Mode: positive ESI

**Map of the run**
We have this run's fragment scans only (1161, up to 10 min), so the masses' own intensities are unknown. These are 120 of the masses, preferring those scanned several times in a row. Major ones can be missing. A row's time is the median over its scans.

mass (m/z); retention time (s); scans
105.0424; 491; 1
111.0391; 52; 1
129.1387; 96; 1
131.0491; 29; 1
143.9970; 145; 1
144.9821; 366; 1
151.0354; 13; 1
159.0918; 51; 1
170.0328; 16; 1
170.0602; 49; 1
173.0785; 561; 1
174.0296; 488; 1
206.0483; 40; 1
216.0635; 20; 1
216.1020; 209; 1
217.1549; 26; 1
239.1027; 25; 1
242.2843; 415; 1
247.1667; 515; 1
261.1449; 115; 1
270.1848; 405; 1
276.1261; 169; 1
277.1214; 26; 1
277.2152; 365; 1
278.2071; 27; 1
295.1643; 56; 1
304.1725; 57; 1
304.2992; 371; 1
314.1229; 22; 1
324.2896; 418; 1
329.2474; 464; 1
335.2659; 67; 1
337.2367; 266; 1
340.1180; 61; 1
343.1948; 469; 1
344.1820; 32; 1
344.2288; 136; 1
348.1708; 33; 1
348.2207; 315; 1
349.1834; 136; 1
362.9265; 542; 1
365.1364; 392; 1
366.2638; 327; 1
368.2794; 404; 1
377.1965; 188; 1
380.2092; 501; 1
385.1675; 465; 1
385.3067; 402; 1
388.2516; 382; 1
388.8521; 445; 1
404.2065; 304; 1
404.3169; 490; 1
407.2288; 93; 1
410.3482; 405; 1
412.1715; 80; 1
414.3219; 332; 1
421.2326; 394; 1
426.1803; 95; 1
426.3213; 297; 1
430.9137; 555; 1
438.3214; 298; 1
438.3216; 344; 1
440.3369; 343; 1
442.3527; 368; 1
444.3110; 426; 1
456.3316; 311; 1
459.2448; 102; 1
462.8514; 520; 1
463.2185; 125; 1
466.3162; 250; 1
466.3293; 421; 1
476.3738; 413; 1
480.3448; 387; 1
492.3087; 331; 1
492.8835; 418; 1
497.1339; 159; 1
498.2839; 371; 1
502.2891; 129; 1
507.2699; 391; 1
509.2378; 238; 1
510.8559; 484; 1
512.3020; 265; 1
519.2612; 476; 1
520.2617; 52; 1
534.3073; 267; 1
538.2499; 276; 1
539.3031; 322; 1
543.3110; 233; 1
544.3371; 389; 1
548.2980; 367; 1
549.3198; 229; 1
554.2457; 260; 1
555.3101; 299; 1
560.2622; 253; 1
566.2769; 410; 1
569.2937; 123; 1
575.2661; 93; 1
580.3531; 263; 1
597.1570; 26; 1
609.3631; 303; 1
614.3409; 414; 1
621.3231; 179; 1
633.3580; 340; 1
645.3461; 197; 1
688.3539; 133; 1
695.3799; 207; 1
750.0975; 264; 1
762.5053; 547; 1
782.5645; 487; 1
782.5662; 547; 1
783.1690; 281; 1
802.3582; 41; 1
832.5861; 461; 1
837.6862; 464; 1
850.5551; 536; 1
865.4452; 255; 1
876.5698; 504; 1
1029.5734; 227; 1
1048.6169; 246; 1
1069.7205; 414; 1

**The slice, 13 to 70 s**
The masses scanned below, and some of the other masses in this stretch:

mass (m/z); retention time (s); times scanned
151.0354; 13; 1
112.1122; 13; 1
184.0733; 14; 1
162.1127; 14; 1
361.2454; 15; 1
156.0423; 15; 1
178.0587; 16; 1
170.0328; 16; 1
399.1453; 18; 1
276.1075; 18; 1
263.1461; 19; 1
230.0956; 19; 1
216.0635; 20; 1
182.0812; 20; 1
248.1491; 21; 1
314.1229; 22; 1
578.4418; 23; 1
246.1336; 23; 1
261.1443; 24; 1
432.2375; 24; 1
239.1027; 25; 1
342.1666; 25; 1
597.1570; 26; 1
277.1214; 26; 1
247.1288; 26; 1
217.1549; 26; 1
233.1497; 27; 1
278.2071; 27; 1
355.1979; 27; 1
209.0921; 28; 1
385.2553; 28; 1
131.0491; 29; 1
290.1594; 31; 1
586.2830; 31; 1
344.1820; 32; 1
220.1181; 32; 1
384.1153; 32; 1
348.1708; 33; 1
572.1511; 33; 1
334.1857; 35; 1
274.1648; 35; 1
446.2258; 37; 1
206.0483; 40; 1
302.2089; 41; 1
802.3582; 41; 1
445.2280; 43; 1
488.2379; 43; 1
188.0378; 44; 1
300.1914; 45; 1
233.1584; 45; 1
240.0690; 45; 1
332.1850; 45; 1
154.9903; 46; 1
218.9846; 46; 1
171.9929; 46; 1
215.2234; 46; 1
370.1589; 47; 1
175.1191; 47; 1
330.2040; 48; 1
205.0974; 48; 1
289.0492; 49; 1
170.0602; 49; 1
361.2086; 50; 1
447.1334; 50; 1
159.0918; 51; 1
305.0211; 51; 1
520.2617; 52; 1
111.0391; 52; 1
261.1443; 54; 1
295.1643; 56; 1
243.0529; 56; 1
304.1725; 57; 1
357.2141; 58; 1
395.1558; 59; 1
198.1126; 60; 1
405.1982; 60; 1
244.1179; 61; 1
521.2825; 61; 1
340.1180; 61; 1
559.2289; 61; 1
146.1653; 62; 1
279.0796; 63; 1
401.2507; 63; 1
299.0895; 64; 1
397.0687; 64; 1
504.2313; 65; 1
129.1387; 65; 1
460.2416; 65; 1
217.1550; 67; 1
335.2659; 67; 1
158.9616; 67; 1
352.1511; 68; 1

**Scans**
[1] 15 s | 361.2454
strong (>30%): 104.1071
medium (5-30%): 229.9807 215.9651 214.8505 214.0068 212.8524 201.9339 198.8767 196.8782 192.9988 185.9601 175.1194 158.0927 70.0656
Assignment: By mass alone: 158.0927 C6H12N3O2+, 104.1071 C5H14NO+, 70.0656 C4H8N+. Commonly read as 104.1071 (choline), though other structures fit. No confident formula. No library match.

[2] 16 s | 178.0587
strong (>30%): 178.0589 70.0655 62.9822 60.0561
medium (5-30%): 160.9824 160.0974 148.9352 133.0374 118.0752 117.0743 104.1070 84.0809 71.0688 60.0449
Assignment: The ion is C6H9N3NaO2+.

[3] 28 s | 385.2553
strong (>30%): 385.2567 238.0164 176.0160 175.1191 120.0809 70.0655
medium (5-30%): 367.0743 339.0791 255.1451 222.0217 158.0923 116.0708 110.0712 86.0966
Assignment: Ion C17H33N6O4+, likely [M+H]+ of C17H32N6O4; structure open.
Ranked candidates for C17H32N6O4 [M+H]+: leucylprolylarginine, CC(C)CC(N)C(=O)N1CCCC1C(=O)NC(CCCN=C(N)N)C(=O)O: 0.11 | Ile-Pro-Arg, CCC(C)C(N)C(=O)N1CCCC1C(=O)NC(CCCN=C(N)N)C(=O)O: 0.05 | not listed: 0.84
Fragment ions: 70.0655: C4H8N+ | 86.0966: C5H12N+ | 110.0712: C5H8N3+ | 116.0708: C5H10NO2+ | 120.0809: C8H10N+ | 158.0923: C6H12N3O2+ | 175.1191: C6H15N4O2+ | 255.1451: C11H19N4O3+ | 385.2567: precursor

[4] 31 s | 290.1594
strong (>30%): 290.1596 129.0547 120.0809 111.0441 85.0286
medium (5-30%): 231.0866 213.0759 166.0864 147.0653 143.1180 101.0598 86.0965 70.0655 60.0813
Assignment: Tentatively the lipid CAR 6:1;O2 (C13H23NO6, [M+H]+).
Fragment ions: 60.0813: C3H10N+ | 70.0655: C4H8N+ | 85.0286: C4H5O2+ | 86.0965: C5H12N+ | 101.0598: C5H9O2+ | 111.0441: C6H7O2+ | 120.0809: C8H10N+ | 129.0547: C6H9O3+ | 147.0653: C6H11O4+ | 213.0759: C10H13O5+ | 231.0866: C10H15O6+ loss of C3H9N | 290.1596: precursor

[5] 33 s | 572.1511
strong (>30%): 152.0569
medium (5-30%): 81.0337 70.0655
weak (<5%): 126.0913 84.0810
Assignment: [M+H]+ of C20H26N7O11P; a weak lead is Cc1cn(C2CC(O)C(COP(=O)(O)OC3CC(n4cnc5c(=O)[nH]c(N)nc54)OC3CO)O2)c(=O)[nH]c1=O or something close to it. Class: Pyrimidine nucleotides.
Ranked candidates for C20H26N7O11P [M+H]+: Cc1cn(C2CC(O)C(COP(=O)(O)OC3CC(n4cnc5c(=O)[nH]c(N)nc54)OC3CO)O2)c(=O)[nH]c1=O: 0.15 | Cc1cn(C2CC(OP(=O)(O)OCC3OC(n4cnc5c(=O)[nH]c(N)nc54)CC3O)C(CO)O2)c(=O)[nH]c1=O: 0.13 | not listed: 0.72
Fragment ions: 70.0655: C4H8N+ | 81.0337: C5H5O+ | 152.0569: C5H6N5O+

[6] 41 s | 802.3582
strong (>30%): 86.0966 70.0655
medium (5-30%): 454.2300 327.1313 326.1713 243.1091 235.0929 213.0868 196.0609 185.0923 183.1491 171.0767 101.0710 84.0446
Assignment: Ion C32H52N9O15+, likely [M+H]+ of C32H51N9O15; structure open.
Ranked candidates for C32H51N9O15 [M+H]+: CCC(C)C(NC(=O)C1CCCN1C(=O)C(N)CC(=O)O)C(=O)NC(CCC(N)=O)C(=O)NC(CC(N)=O)C(=O)NC(C(=O)NC(CC(=O)O)C(=O)O)C(C)O (in silico): 0.17 | not listed: 0.83
Fragment ions: 70.0655: C4H8N+ | 84.0446: C4H6NO+ | 86.0966: C5H12N+ | 101.0710: C4H9N2O+ | 171.0767: C7H11N2O3+ | 183.1491: C10H19N2O+ | 185.0923: C8H13N2O3+ | 196.0609: C9H10NO4+ | 213.0868: C9H13N2O4+ | 235.0929: C8H15N2O6+ | 243.1091: C9H15N4O4+

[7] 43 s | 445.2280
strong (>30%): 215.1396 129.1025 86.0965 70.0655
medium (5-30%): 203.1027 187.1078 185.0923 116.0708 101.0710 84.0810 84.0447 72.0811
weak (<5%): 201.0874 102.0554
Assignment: Best ion formula, uncertain: C19H33N4O8+. Another ion of the same compound would help confirm this.
Fragment ions: 70.0655: C4H8N+ | 72.0811: C4H10N+ | 84.0447: C4H6NO+ | 84.0810: C5H10N+ | 86.0965: C5H12N+ | 101.0710: C4H9N2O+ | 102.0554: C4H8NO2+ | 116.0708: C5H10NO2+ | 129.1025: C6H13N2O+ | 185.0923: C8H13N2O3+ | 187.1078: C8H15N2O3+ | 201.0874: C8H13N2O4+ | 203.1027: C8H15N2O4+ | 215.1396: C10H19N2O3+

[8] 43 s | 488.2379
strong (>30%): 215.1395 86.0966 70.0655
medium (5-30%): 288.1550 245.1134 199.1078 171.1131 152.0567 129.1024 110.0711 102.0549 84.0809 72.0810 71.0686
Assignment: Ion C20H34N5O9+, likely [M+H]+ of C20H33N5O9; structure open.
Fragment ions: 70.0655: C4H8N+ | 72.0810: C4H10N+ | 84.0809: C5H10N+ | 86.0966: C5H12N+ | 102.0549: C4H8NO2+ | 110.0711: C5H8N3+ | 129.1024: C6H13N2O+ | 152.0567: C5H6N5O+ | 171.1131: C8H15N2O2+ | 199.1078: C9H15N2O3+ | 215.1395: C10H19N2O3+ | 245.1134: C10H17N2O5+ | 288.1550: C12H22N3O5+

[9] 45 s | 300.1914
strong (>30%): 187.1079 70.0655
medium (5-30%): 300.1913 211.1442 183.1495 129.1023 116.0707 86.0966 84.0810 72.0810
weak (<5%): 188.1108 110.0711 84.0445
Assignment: Ion C14H26N3O4+, likely [M+H]+ of C14H25N3O4; structure open. Class: Carboxylic acids and derivatives.
Ranked candidates for C14H25N3O4 [M+H]+: Ile-Pro-Ala, CCC(C)C(N)C(=O)N1CCCC1C(=O)NC(C)C(=O)O: 0.16 | Leu-Pro-Ala, CC(C)CC(N)C(=O)N1CCCC1C(=O)NC(C)C(=O)O: 0.11 | not listed: 0.73
Fragment ions: 70.0655: C4H8N+ | 72.0810: C4H10N+ | 84.0810: C5H10N+ | 86.0966: C5H12N+ | 116.0707: C5H10NO2+ | 129.1023: C6H13N2O+ | 183.1495: C10H19N2O+ | 187.1079: C8H15N2O3+ | 211.1442: C11H19N2O2+ loss of C3H7NO2 | 300.1913: precursor

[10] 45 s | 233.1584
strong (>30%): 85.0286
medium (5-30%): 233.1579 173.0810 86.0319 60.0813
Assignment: The ion is C11H22NO4+. Class: Fatty Acyls. The selected precursor is its M+1 isotope peak.

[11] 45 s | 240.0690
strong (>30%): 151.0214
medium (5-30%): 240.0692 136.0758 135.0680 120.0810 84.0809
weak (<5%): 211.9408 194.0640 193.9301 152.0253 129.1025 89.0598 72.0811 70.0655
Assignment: Ion C11H14NO3S+, likely [M+H]+ of C11H13NO3S; structure open. Class: Carboxylic acids and derivatives.
Ranked candidates for C11H13NO3S [M+H]+: O=C(O)C1CSC(Cc2ccc(O)cc2)N1 (in silico): 0.17 | not listed: 0.83
Fragment ions: 72.0811: C4H10N+ | 84.0809: C5H10N+ | 120.0810: C8H10N+ | 136.0758: C8H10NO+ | 151.0214: C8H7OS+ loss of C3H7NO2 | 194.0640: C10H12NOS+ loss of CH2O2 | 240.0692: precursor

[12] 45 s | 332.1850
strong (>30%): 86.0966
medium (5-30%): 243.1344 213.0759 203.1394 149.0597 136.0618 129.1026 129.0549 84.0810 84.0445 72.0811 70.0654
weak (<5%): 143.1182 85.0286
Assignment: By mass alone: 136.0618 C5H6N5+, 129.1026 C6H13N2O+, 129.0549 C6H9O3+, 86.0966 C5H12N+, 84.0810 C5H10N+, 84.0445 C4H6NO+, 72.0811 C4H10N+, 70.0654 C4H8N+. Commonly read as 86.0966 (leucine or isoleucine immonium), 84.0810 (lysine or pipecolate immonium), though other structures fit. Formula candidates: C19H26NO4+ 0.32. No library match.

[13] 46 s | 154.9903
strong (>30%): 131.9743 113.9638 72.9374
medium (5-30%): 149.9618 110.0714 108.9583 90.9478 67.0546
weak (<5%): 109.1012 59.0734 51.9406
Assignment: Reads as inorganic or metal-containing ion.

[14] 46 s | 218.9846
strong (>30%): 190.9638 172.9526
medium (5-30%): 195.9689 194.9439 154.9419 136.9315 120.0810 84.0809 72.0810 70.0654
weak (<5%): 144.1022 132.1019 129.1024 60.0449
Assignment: Reads as inorganic or metal-containing ion.

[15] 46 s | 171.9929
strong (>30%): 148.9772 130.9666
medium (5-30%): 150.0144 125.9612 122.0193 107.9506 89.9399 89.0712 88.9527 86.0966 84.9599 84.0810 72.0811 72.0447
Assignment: Reads as inorganic or metal-containing ion.

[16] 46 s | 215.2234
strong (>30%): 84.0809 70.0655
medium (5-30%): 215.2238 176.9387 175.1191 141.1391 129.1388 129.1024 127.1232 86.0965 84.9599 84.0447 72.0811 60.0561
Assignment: Ion C11H27N4+, likely [M+H]+ of C11H26N4; structure open. Class: Organonitrogen compounds.
Ranked candidates for C11H26N4 [M+H]+: 1,4,8,12-tetrazacyclopentadecane, C1CNCCCNCCNCCCNC1: 0.17 | 1,4,7,11-tetrazacyclopentadecane, C1CCNCCNCCNCCCNC1: 0.13 | C=NCCCNCCCCNCCCN: 0.13 | CN1CCCNCCNCCCNCC1: 0.03 | not listed: 0.54
Fragment ions: 70.0655: C4H8N+ | 72.0811: C4H10N+ | 84.0809: C5H10N+ | 86.0965: C5H12N+ | 127.1232: C7H15N2+ loss of C4H12N2 | 129.1388: C7H17N2+ loss of C4H10N2 | 141.1391: C8H17N2+ loss of C3H10N2 | 215.2238: precursor

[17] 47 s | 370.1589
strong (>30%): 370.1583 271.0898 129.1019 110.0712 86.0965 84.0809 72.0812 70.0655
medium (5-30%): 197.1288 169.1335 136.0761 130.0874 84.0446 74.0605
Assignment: Ion C14H25N3NaO7+, likely [M+Na]+ of C14H25N3O7; structure open. Another ion of the same compound would help confirm this.
Fragment ions: 70.0655: C4H8N+ | 72.0812: C4H10N+ | 74.0605: C3H8NO+ | 84.0446: C4H6NO+ | 84.0809: C5H10N+ | 86.0965: C5H12N+ | 110.0712: C5H8N3+ | 129.1019: C6H13N2O+ | 136.0761: C8H10NO+ | 169.1335: C9H17N2O+ | 197.1288: C10H17N2O2+ | 271.0898: C9H16N2NaO6+ loss of C5H9NO | 370.1583: precursor

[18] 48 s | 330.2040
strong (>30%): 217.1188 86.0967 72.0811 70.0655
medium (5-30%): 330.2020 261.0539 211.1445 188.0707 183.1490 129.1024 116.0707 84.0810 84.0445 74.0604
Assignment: [M+H]+ of C15H27N3O5; a weak lead is Ile-Pro-Thr, CCC(C)C(N)C(=O)N1CCCC1C(=O)NC(C(=O)O)C(C)O or something close to it. Class: Carboxylic acids and derivatives.
Fragment ions: 70.0655: C4H8N+ | 72.0811: C4H10N+ | 74.0604: C3H8NO+ | 84.0445: C4H6NO+ | 84.0810: C5H10N+ | 86.0967: C5H12N+ | 116.0707: C5H10NO2+ | 129.1024: C6H13N2O+ | 183.1490: C10H19N2O+ | 211.1445: C11H19N2O2+ | 217.1188: C9H17N2O4+ | 330.2020: precursor

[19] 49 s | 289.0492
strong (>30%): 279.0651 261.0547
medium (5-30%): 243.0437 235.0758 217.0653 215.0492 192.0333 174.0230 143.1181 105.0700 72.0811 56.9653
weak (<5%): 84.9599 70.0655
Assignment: Losses from the precursor: CO to 261.0547. By mass alone: 105.0700 C8H9+, 72.0811 C4H10N+. No confident formula. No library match.

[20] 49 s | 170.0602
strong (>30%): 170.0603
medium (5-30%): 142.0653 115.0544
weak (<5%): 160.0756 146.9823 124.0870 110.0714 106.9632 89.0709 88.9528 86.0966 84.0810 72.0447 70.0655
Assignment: [M+H-H2O]+ of C11H9NO2; best candidate, uncertain: Indoleacrylic acid, O=C(O)C=Cc1c[nH]c2ccccc12.
Ranked candidates for C11H9NO2 [M+H-H2O]+: Indoleacrylic acid, O=C(O)C=Cc1c[nH]c2ccccc12: 0.51 | 3-amino-2-naphthoic acid, Nc1cc2ccccc2cc1C(=O)O: 0.09 | not listed: 0.40
Fragment ions: 115.0544: C9H7+ loss of C2HNO | 142.0653: C10H8N+ loss of CO | 170.0603: precursor

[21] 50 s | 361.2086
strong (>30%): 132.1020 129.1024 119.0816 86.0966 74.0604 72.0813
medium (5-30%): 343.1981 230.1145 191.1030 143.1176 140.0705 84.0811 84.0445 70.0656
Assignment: [M+H]+ of C15H28N4O6; a weak lead is Gln-Thr-Leu, CC(C)CC(NC(=O)C(NC(=O)C(N)CCC(N)=O)C(C)O)C(=O)O or something close to it.
Ranked candidates for C15H28N4O6 [M+H]+: Gln-Thr-Leu, CC(C)CC(NC(=O)C(NC(=O)C(N)CCC(N)=O)C(C)O)C(=O)O: 0.30 | Gln-Thr-Ile, CCC(C)C(NC(=O)C(NC(=O)C(N)CCC(N)=O)C(C)O)C(=O)O: 0.11 | not listed: 0.59
Fragment ions: 70.0656: C4H8N+ | 72.0813: C4H10N+ | 74.0604: C3H8NO+ | 84.0445: C4H6NO+ | 84.0811: C5H10N+ | 86.0966: C5H12N+ | 119.0816: C4H11N2O2+ | 129.1024: C6H13N2O+ | 132.1020: C6H14NO2+ | 140.0705: C7H10NO2+ | 143.1176: C7H15N2O+ | 191.1030: C7H15N2O4+ | 230.1145: C9H16N3O4+ | 343.1981: C15H27N4O5+ loss of H2O

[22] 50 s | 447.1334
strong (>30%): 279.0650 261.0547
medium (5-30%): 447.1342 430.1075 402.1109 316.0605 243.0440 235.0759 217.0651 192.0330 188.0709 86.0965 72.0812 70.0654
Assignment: Formula candidates: C20H23N4O6S+ 0.86. Top candidate: [M+H]+ of C20H22N4O6S. Under C20H23N4O6S+: fragments: 430.1075 C20H20N3O6S+, 402.1109 C19H20N3O5S+, 192.0330 C6H10NO4S+, 188.0709 C11H10NO2+, 86.0965 C5H12N+, 72.0812 C4H10N+, 70.0654 C4H8N+. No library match.

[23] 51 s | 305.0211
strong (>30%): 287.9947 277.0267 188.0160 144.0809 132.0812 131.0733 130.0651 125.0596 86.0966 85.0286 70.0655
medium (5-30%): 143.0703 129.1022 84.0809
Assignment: Reads as iron adduct ion (FeC12H13N2O4+). A better scan would help confirm this.

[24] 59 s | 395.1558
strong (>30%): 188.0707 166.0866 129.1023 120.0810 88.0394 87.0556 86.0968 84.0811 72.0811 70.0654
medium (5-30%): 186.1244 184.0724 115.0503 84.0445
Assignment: Ion C17H23N4O7+, likely [M+H]+ of C17H22N4O7; structure open.
Ranked candidates for C17H22N4O7 [M+H]+: Asn-Asp-Phe, NC(=O)CC(N)C(=O)NC(CC(=O)O)C(=O)NC(Cc1ccccc1)C(=O)O: 0.46 | Asp-Asn-Phe, NC(=O)CC(NC(=O)C(N)CC(=O)O)C(=O)NC(Cc1ccccc1)C(=O)O: 0.07 | not listed: 0.47
Fragment ions: 70.0654: C4H8N+ | 72.0811: C4H10N+ | 84.0445: C4H6NO+ | 84.0811: C5H10N+ | 86.0968: C5H12N+ | 87.0556: C3H7N2O+ | 88.0394: C3H6NO2+ | 115.0503: C4H7N2O2+ | 120.0810: C8H10N+ | 129.1023: C6H13N2O+ | 166.0866: C9H12NO2+ | 186.1244: C8H16N3O2+ | 188.0707: C11H10NO2+

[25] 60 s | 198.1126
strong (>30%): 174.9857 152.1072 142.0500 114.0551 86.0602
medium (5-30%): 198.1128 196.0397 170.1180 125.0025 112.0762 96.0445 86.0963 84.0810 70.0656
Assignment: Best ion formula, uncertain: C10H16NO3+.
Fragment ions: 70.0656: C4H8N+ | 84.0810: C5H10N+ | 86.0602: C4H8NO+ | 86.0963: C5H12N+ | 96.0445: C5H6NO+ | 112.0762: C6H10NO+ loss of C4H6O2 | 114.0551: C5H8NO2+ loss of C5H8O | 142.0500: C6H8NO3+ loss of C4H8 | 152.1072: C9H14NO+ loss of CH2O2 | 170.1180: C9H16NO2+ loss of CO | 198.1128: precursor

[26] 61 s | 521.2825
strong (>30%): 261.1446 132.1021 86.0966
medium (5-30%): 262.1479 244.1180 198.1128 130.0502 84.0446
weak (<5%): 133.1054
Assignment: The ion is C22H41N4O10+. Class: Carboxylic acids and derivatives.
Fragment ions: 84.0446: C4H6NO+ | 86.0966: C5H12N+ | 130.0502: C5H8NO3+ | 132.1021: C6H14NO2+ | 198.1128: C10H16NO3+ | 244.1180: C11H18NO5+ | 261.1446: C11H21N2O5+

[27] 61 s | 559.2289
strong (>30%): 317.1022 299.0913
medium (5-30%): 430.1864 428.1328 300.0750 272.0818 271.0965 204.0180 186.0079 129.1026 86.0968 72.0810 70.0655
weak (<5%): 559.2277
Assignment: By mass alone: 129.1026 C6H13N2O+, 86.0968 C5H12N+, 72.0810 C4H10N+, 70.0655 C4H8N+. Commonly read as 70.0655 (proline immonium), though other structures fit. No confident formula. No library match.

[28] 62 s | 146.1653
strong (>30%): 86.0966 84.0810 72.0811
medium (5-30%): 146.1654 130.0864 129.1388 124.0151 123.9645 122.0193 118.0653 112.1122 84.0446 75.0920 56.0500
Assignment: [M+H]+ of C7H19N3; best candidate, uncertain: spermidine, NCCCCNCCCN. Class: Organonitrogen compounds. A better scan would help confirm this.
Ranked candidates for C7H19N3 [M+H]+: spermidine, NCCCCNCCCN: 0.63 | not listed: 0.37
Fragment ions: 56.0500: C3H6N+ | 72.0811: C4H10N+ loss of C3H10N2 | 75.0920: C3H11N2+ loss of C4H9N | 86.0966: C5H12N+ loss of C2H8N2 | 129.1388: C7H17N2+ loss of NH3 | 146.1654: precursor

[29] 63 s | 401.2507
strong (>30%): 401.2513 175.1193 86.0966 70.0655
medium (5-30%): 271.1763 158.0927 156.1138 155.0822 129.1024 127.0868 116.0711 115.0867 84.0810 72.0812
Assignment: Best ion formula, uncertain: C17H33N6O5+.
Fragment ions: 70.0655: C4H8N+ | 72.0812: C4H10N+ | 84.0810: C5H10N+ | 86.0966: C5H12N+ | 115.0867: C5H11N2O+ | 116.0711: C5H10NO2+ | 127.0868: C6H11N2O+ | 129.1024: C6H13N2O+ | 155.0822: C7H11N2O2+ | 156.1138: C7H14N3O+ | 158.0927: C6H12N3O2+ | 175.1193: C6H15N4O2+ | 271.1763: C12H23N4O3+ | 401.2513: precursor

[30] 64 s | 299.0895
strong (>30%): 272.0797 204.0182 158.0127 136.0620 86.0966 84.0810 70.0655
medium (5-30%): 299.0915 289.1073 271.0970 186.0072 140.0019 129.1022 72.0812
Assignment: Losses from the precursor: HCN to 272.0797. By mass alone: 136.0620 C5H6N5+, 129.1022 C6H13N2O+, 86.0966 C5H12N+, 84.0810 C5H10N+, 72.0812 C4H10N+, 70.0655 C4H8N+. Commonly read as 136.0620 (protonated adenine), 86.0966 (leucine or isoleucine immonium), 84.0810 (lysine or pipecolate immonium), though other structures fit. No confident formula. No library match.

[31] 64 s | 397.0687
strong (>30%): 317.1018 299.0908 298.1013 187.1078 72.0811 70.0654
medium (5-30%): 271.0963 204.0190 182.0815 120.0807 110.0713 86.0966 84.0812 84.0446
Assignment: Losses from the precursor: HPO3 to 317.1018. By mass alone: 120.0807 C8H10N+, 110.0713 C5H8N3+, 86.0966 C5H12N+, 84.0812 C5H10N+, 84.0446 C4H6NO+, 72.0811 C4H10N+, 70.0654 C4H8N+. Commonly read as 86.0966 (leucine or isoleucine immonium), 84.0812 (lysine or pipecolate immonium), 70.0654 (proline immonium), though other structures fit. No confident formula. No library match.

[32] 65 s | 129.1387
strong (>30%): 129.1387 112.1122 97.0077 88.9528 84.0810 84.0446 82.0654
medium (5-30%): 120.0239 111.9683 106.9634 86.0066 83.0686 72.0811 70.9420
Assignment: Appears at about the same time as scan 28, and together they fit one molecule, C7H19N3, as [M+H]+ there and [M+H-NH3]+ here. So this ion is probably C7H17N2+.

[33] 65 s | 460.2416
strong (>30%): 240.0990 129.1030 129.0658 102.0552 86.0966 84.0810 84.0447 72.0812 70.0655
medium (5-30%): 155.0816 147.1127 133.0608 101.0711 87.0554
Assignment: Ion C19H34N5O8+, likely [M+H]+ of C19H33N5O8; structure open.
Fragment ions: 70.0655: C4H8N+ | 72.0812: C4H10N+ | 84.0447: C4H6NO+ | 84.0810: C5H10N+ | 86.0966: C5H12N+ | 87.0554: C3H7N2O+ | 101.0711: C4H9N2O+ | 102.0552: C4H8NO2+ | 129.0658: C5H9N2O2+ | 129.1030: C6H13N2O+ | 133.0608: C4H9N2O3+ | 147.1127: C6H15N2O2+ | 155.0816: C7H11N2O2+ | 240.0990: C10H14N3O4+

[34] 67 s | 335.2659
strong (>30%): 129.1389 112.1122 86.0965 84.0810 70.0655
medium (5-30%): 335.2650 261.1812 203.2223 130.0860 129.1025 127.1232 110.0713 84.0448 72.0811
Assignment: Ion C15H35N4O4+, likely [M+H]+ of C15H34N4O4; structure open.
Ranked candidates for C15H34N4O4 [M+H]+: NCCCNCCCCNCCCNC1OCC(O)C(O)C1O (in silico): 0.06 | NCCCNCCCCNCCCNC1OC(CO)C(O)C1O (in silico): 0.06 | not listed: 0.88
Fragment ions: 70.0655: C4H8N+ | 72.0811: C4H10N+ | 84.0448: C4H6NO+ | 84.0810: C5H10N+ | 86.0965: C5H12N+ | 110.0713: C5H8N3+ | 112.1122: C7H14N+ | 127.1232: C7H15N2+ | 129.1025: C6H13N2O+ | 129.1389: C7H17N2+ | 130.0860: C6H12NO2+ | 203.2223: C10H27N4+ | 261.1812: C12H25N2O4+ loss of C3H10N2 | 335.2650: precursor

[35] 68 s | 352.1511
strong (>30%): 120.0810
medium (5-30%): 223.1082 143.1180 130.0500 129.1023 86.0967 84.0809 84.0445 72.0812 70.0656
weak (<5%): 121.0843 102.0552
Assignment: Ion C16H22N3O6+, likely [M+H]+ of C16H21N3O6; structure open. Class: Carboxylic acids and derivatives.
Ranked candidates for C16H21N3O6 [M+H]+: NC(CCC(=O)NC(Cc1ccccc1)C(=O)NCC(=O)O)C(=O)O (in silico): 0.20 | Glu-Phe-Gly, NC(CCC(=O)O)C(=O)NC(Cc1ccccc1)C(=O)NCC(=O)O: 0.04 | Gly-Phe-Glu, NCC(=O)NC(Cc1ccccc1)C(=O)NC(CCC(=O)O)C(=O)O: 0.03 | not listed: 0.73
Fragment ions: 70.0656: C4H8N+ | 72.0812: C4H10N+ | 84.0445: C4H6NO+ | 84.0809: C5H10N+ | 86.0967: C5H12N+ | 120.0810: C8H10N+ | 129.1023: C6H13N2O+ | 130.0500: C5H8NO3+ | 143.1180: C7H15N2O+ | 223.1082: C11H15N2O3+

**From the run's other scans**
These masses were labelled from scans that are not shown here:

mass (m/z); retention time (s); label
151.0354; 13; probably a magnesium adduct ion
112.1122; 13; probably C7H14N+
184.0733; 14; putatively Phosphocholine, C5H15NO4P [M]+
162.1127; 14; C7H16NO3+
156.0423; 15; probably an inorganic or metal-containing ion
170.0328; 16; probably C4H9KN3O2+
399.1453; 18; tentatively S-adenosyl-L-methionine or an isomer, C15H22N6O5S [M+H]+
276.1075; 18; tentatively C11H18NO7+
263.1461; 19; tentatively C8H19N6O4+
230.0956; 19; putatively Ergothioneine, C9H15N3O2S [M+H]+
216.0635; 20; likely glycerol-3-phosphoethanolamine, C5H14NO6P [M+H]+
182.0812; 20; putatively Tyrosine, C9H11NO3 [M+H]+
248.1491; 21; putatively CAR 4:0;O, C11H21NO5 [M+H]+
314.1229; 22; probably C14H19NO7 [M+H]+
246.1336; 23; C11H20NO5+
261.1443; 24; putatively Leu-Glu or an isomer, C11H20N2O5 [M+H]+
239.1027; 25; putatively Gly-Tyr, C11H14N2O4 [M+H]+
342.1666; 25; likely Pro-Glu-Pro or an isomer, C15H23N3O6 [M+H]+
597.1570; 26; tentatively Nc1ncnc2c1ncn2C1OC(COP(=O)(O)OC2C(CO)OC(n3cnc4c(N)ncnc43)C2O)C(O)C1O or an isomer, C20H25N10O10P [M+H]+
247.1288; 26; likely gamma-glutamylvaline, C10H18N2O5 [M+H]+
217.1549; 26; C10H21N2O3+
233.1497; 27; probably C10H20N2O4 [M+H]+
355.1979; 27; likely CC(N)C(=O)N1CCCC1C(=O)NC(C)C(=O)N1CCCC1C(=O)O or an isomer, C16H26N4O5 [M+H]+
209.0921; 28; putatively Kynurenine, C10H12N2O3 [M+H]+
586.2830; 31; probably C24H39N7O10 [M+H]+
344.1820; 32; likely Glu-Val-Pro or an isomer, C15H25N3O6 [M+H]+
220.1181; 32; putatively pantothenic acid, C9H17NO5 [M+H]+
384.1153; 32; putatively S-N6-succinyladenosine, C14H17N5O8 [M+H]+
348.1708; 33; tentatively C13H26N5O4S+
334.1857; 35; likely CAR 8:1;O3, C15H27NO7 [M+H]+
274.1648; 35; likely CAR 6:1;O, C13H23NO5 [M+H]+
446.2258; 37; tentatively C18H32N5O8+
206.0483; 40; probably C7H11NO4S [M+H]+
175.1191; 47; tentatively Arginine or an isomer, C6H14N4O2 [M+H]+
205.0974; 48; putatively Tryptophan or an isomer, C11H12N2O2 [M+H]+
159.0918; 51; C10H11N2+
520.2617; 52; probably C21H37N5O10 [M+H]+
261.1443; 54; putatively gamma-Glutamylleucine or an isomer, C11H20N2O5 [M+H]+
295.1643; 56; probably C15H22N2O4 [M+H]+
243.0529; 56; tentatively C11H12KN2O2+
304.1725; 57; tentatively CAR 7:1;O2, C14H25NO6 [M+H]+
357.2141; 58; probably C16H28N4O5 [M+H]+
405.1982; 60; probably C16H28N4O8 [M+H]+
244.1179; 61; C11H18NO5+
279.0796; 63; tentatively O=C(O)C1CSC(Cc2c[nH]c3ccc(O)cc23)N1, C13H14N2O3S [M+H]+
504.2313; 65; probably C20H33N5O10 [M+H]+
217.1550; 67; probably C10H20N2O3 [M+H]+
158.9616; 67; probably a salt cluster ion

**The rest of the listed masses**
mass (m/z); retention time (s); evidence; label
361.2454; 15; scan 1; unassigned
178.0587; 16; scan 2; probably C6H9N3NaO2+
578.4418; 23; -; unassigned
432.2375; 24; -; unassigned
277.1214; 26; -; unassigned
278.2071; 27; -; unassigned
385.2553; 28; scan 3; probably C17H32N6O4 [M+H]+
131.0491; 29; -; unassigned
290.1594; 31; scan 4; tentatively CAR 6:1;O2, C13H23NO6 [M+H]+
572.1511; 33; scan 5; tentatively Cc1cn(C2CC(O)C(COP(=O)(O)OC3CC(n4cnc5c(=O)[nH]c(N)nc54)OC3CO)O2)c(=O)[nH]c1=O or an isomer, C20H26N7O11P [M+H]+
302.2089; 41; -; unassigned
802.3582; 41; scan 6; probably C32H51N9O15 [M+H]+
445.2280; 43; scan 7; tentatively C19H33N4O8+
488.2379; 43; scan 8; probably C20H33N5O9 [M+H]+
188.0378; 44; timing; probably [M+H-H2O]+ of the molecule that gives 206.0483 (C7H11NO4S)
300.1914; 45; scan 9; probably C14H25N3O4 [M+H]+
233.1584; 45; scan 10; perhaps an isotope peak of C11H22NO4+
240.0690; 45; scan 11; probably C11H13NO3S [M+H]+
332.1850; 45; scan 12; unassigned
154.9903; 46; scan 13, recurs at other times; probably an inorganic or metal-containing ion (perhaps background, or a peak's tail)
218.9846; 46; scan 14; probably an inorganic or metal-containing ion
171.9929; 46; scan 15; probably an inorganic or metal-containing ion
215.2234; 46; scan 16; probably C11H26N4 [M+H]+
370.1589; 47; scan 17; probably C14H25N3O7 [M+Na]+
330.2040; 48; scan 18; tentatively Ile-Pro-Thr or an isomer, C15H27N3O5 [M+H]+
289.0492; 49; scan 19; unassigned
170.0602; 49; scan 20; tentatively Indoleacrylic acid, C11H9NO2 [M+H-H2O]+
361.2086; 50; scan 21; tentatively Gln-Thr-Leu or an isomer, C15H28N4O6 [M+H]+
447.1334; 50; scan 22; unassigned
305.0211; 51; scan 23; probably an iron adduct ion
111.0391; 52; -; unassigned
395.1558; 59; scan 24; probably C17H22N4O7 [M+H]+
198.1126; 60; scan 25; tentatively C10H16NO3+
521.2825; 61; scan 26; C22H41N4O10+
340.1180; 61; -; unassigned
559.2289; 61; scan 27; unassigned
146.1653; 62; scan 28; tentatively spermidine, C7H19N3 [M+H]+
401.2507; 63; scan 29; tentatively C17H33N6O5+
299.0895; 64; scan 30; unassigned
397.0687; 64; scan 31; unassigned
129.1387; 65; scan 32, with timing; probably [M+H-NH3]+ of the molecule that gives 146.1653 (tentatively spermidine)
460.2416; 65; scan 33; probably C19H33N5O8 [M+H]+
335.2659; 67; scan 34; probably C15H34N4O4 [M+H]+
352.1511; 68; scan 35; probably C16H21N3O6 [M+H]+

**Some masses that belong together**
- At 40 s, 2 masses probably come from one molecule, C7H11NO4S: 206.0483 [M+H]+ and 188.0378 [M+H-H2O]+.
- At 62 s, 2 masses probably come from one molecule, tentatively spermidine (C7H19N3): 146.1653 [M+H]+ and 129.1387 [M+H-NH3]+.